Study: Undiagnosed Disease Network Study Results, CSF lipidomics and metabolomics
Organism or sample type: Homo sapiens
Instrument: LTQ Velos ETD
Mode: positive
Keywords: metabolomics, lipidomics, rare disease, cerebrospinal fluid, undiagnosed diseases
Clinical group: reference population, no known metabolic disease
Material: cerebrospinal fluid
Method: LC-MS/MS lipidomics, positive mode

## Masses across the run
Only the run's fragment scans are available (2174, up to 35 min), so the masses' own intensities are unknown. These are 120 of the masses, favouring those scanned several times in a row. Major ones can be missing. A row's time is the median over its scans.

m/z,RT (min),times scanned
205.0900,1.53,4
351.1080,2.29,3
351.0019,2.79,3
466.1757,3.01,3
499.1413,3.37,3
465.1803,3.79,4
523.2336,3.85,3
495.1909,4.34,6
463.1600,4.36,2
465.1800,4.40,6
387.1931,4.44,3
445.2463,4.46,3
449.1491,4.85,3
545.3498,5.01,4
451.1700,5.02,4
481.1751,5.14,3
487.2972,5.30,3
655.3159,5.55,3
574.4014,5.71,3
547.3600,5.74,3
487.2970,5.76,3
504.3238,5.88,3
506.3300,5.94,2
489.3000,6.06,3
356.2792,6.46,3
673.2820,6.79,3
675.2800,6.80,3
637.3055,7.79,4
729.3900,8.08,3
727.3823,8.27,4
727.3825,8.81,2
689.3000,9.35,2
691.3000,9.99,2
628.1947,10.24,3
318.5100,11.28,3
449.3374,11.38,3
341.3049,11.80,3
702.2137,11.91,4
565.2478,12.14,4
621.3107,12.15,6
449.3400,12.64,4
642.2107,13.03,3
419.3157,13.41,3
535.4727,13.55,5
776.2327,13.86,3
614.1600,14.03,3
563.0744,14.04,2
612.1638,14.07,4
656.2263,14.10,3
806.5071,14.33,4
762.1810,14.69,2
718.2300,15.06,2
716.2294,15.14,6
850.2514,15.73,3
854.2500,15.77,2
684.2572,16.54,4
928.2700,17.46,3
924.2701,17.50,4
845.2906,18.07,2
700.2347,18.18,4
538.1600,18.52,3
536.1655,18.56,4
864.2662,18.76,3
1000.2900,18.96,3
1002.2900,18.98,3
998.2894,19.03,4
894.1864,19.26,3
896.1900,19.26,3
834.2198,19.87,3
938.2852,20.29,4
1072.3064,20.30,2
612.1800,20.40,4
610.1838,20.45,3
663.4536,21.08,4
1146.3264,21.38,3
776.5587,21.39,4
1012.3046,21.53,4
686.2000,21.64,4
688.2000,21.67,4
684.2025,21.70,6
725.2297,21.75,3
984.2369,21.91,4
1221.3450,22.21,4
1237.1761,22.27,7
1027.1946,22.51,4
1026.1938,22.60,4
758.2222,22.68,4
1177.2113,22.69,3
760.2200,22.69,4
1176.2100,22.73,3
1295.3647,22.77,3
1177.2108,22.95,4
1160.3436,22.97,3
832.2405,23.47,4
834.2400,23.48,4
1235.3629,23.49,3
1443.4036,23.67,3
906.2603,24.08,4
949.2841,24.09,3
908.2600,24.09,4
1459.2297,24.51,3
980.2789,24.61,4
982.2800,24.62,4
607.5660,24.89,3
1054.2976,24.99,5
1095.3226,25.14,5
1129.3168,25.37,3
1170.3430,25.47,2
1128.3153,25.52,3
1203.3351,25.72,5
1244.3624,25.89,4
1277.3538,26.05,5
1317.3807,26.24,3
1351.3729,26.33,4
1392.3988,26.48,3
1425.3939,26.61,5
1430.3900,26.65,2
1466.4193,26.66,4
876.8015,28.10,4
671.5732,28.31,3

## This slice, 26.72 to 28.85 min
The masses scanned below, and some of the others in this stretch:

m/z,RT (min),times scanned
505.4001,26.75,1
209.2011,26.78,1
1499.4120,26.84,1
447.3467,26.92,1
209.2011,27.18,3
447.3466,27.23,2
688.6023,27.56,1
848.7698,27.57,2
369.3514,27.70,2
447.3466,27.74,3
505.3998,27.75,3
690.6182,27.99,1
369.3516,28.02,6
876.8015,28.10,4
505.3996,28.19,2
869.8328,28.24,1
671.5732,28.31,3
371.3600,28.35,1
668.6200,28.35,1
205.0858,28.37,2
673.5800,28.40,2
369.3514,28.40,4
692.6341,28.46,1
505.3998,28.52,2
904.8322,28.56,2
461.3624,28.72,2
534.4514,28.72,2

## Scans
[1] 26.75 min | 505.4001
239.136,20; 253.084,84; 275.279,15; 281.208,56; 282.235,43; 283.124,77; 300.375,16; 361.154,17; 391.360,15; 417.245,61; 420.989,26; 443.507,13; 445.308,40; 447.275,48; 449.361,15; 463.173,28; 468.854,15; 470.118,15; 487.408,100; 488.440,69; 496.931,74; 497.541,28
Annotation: Best ion formula, uncertain: C30H53N2O4+. This scan alone may not settle the call.

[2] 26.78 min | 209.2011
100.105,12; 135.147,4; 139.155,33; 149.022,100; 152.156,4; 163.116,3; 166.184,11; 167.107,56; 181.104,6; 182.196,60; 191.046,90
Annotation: Ion formula C13H25N2+; adduct and structure open. This scan alone may not settle the call. Some main peaks are unassigned, so the spectrum may be mixed.

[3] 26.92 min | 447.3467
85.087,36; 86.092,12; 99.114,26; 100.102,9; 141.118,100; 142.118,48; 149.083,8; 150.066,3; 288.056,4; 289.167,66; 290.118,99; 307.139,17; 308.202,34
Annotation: Ion formula C28H47O4+; adduct and structure open. This scan alone may not settle the call. Some main peaks are unassigned, so the spectrum may be mixed.

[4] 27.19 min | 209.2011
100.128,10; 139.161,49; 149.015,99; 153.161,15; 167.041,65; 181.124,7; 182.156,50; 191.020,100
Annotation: Ion formula C13H25N2+; adduct and structure open. This scan alone may not settle the call. Some main peaks are unassigned, so the spectrum may be mixed.

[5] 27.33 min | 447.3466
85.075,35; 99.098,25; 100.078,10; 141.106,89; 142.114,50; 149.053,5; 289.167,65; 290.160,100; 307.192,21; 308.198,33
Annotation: Best ion formula, uncertain: C28H47O4+. Some main peaks are unassigned, so the spectrum may be mixed.

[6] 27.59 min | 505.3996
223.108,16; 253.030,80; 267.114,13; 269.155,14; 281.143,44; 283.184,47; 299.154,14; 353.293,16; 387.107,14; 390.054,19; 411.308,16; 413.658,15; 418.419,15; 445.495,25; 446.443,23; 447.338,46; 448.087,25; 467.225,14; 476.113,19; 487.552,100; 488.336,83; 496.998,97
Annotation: Best ion formula, uncertain: C30H53N2O4+. This scan alone may not settle the call.

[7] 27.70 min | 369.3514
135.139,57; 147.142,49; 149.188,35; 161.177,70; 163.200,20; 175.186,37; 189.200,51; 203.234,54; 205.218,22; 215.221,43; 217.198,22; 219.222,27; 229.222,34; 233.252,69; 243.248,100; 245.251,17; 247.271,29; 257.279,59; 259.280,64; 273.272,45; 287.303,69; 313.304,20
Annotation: Best ion formula, uncertain: C27H45+. This scan alone may not settle the call. Some main peaks are unassigned, so the spectrum may be mixed.

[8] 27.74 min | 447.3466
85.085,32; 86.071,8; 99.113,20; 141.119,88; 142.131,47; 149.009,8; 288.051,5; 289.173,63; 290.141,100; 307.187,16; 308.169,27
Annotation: Best ion formula, uncertain: C28H47O4+. This scan alone may not settle the call. Some main peaks are unassigned, so the spectrum may be mixed.

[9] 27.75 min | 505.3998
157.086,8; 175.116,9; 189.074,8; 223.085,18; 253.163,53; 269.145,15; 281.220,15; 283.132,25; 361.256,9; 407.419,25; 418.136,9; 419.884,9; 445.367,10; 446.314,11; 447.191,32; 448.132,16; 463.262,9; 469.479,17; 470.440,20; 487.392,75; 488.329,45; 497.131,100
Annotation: Best ion formula, uncertain: C30H53N2O4+. This scan alone may not settle the call.

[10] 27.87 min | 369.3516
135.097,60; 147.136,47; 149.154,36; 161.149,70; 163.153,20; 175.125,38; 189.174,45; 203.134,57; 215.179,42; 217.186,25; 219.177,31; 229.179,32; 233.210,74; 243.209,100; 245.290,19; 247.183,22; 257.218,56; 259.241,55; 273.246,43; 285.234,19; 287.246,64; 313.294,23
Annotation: Ion formula C27H45+; adduct and structure open. This scan alone may not settle the call. Some main peaks are unassigned, so the spectrum may be mixed.

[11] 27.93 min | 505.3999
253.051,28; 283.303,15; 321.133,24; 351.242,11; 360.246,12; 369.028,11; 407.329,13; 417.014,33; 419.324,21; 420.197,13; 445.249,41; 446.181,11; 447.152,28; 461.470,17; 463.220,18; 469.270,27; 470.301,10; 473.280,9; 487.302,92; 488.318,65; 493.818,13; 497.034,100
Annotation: Best ion formula, uncertain: C30H53N2O4+. This scan alone may not settle the call. Some main peaks are unassigned, so the spectrum may be mixed.

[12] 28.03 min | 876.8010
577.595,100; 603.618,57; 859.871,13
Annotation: Ion formula C55H106NO6+; adduct and structure open. This scan alone may not settle the call.

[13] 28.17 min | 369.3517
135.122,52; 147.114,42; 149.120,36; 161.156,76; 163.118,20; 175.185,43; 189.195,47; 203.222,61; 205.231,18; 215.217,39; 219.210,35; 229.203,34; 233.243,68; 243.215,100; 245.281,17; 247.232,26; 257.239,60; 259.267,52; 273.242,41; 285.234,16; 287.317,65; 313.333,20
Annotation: Best ion formula, uncertain: C27H45+. This scan alone may not settle the call. Some main peaks are unassigned, so the spectrum may be mixed.

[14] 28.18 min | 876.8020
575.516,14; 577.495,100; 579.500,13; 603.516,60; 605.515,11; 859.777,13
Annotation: Best ion formula, uncertain: C55H106NO6+. Some main peaks are unassigned, so the spectrum may be mixed.

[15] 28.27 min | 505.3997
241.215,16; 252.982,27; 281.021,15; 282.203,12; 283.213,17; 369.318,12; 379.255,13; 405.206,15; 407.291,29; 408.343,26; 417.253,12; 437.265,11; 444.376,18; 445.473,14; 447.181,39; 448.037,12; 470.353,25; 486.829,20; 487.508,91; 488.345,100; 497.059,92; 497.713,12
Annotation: Best ion formula, uncertain: C30H53N2O4+. This scan alone may not settle the call.

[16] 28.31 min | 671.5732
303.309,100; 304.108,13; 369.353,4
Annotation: Ion formula C45H76NaO2+; adduct and structure open. This scan alone may not settle the call. Some main peaks are unassigned, so the spectrum may be mixed.

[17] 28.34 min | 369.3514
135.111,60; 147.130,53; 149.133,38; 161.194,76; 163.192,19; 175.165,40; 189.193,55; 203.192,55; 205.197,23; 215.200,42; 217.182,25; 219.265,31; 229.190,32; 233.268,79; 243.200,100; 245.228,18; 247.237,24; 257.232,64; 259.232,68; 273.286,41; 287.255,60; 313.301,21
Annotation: Best ion formula, uncertain: C27H45+. This scan alone may not settle the call. Some main peaks are unassigned, so the spectrum may be mixed.

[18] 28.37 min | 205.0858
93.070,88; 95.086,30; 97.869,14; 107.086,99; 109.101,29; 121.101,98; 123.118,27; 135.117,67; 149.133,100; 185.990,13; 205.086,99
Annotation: Ion formula C12H13O3+; adduct and structure open.
Peak formulas, by exact mass: 93.070: C7H9+; 107.086: C8H11+ loss of C4H2O3; 121.101: C9H13+ loss of C3O3; 205.086: precursor

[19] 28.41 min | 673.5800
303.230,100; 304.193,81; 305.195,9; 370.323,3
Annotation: Tentatively the lipid CE 18:2 (C45H76O2, [M+Na]+). The selected precursor is its M+2 isotope peak.

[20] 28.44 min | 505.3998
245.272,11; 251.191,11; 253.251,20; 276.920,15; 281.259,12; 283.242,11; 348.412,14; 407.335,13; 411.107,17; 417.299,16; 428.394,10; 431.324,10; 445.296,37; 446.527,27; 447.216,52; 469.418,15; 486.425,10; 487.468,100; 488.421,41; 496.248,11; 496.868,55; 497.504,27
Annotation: Best ion formula, uncertain: C30H53N2O4+. This scan alone may not settle the call. Some main peaks are unassigned, so the spectrum may be mixed.

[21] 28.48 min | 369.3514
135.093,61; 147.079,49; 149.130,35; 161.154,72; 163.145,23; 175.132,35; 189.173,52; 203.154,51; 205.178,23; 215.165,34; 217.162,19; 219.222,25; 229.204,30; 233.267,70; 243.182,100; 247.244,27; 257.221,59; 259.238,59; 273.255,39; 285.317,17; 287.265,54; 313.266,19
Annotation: Best ion formula, uncertain: C27H45+. This scan alone may not settle the call. Some main peaks are unassigned, so the spectrum may be mixed.

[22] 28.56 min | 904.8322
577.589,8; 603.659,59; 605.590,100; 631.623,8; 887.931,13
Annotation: C57H110NO6+; most likely C57H106O6 as [M+NH4]+. No structure assigned. This scan alone may not settle the call.
Peak formulas, by exact mass: 605.590: C40H77O3+

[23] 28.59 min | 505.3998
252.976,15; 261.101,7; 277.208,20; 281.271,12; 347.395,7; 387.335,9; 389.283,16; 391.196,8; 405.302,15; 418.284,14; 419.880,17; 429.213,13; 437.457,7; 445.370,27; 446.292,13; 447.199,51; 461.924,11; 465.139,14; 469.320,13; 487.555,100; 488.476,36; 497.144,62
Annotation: Best ion formula, uncertain: C30H53N2O4+. This scan alone may not settle the call.

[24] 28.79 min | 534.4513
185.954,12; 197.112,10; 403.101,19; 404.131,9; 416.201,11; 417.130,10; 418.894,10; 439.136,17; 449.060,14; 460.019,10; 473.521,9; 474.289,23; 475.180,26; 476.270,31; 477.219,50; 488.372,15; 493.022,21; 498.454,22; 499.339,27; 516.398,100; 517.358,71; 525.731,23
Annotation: Best ion formula, uncertain: C33H60NO4+.

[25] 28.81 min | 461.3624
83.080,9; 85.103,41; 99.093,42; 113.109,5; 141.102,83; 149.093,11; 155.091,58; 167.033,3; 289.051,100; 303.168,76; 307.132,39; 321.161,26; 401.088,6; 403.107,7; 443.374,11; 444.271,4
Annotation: Best ion formula, uncertain: C29H49O4+. Another ion of the same compound would help confirm this. Some main peaks are unassigned, so the spectrum may be mixed.

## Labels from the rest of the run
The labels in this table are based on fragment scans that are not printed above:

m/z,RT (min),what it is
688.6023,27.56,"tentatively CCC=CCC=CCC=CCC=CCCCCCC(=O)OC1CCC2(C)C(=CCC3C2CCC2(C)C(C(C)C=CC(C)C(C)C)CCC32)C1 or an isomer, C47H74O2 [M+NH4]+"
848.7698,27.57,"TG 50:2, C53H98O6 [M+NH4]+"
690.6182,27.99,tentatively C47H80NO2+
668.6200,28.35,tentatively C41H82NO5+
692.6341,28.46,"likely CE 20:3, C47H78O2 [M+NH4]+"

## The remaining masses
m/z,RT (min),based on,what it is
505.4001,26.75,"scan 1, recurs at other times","tentatively C30H53N2O4+ (perhaps background, or a peak's tail)"
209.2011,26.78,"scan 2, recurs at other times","probably C13H25N2+ (the spectrum may be mixed) (perhaps background, or a peak's tail)"
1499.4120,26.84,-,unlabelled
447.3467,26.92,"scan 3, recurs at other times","probably C28H47O4+ (the spectrum may be mixed) (perhaps background, or a peak's tail)"
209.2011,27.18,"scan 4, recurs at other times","probably C13H25N2+ (the spectrum may be mixed) (perhaps background, or a peak's tail)"
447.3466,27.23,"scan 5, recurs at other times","tentatively C28H47O4+ (the spectrum may be mixed) (perhaps background, or a peak's tail)"
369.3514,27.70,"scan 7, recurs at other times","tentatively C27H45+ (the spectrum may be mixed) (perhaps background, or a peak's tail)"
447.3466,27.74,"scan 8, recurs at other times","tentatively C28H47O4+ (the spectrum may be mixed) (perhaps background, or a peak's tail)"
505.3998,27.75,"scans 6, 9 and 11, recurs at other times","tentatively C30H53N2O4+ (perhaps background, or a peak's tail)"
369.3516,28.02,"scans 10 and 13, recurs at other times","probably C27H45+ (the spectrum may be mixed) (perhaps background, or a peak's tail)"
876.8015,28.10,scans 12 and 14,probably C55H106NO6+
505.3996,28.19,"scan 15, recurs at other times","tentatively C30H53N2O4+ (perhaps background, or a peak's tail)"
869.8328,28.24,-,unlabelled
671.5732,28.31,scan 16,probably C45H76NaO2+ (the spectrum may be mixed)
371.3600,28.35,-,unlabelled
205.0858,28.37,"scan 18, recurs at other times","C12H13O3+ (perhaps background, or a peak's tail)"
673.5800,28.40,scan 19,perhaps an isotope peak of C45H76NaO2+
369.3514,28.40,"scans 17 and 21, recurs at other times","tentatively C27H45+ (the spectrum may be mixed) (perhaps background, or a peak's tail)"
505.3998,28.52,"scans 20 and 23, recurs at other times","tentatively C30H53N2O4+ (the spectrum may be mixed) (perhaps background, or a peak's tail)"
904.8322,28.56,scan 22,probably C57H106O6 [M+NH4]+
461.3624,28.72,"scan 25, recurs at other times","tentatively C29H49O4+ (the spectrum may be mixed) (perhaps background, or a peak's tail)"
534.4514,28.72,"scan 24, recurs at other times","tentatively C33H60NO4+ (perhaps background, or a peak's tail)"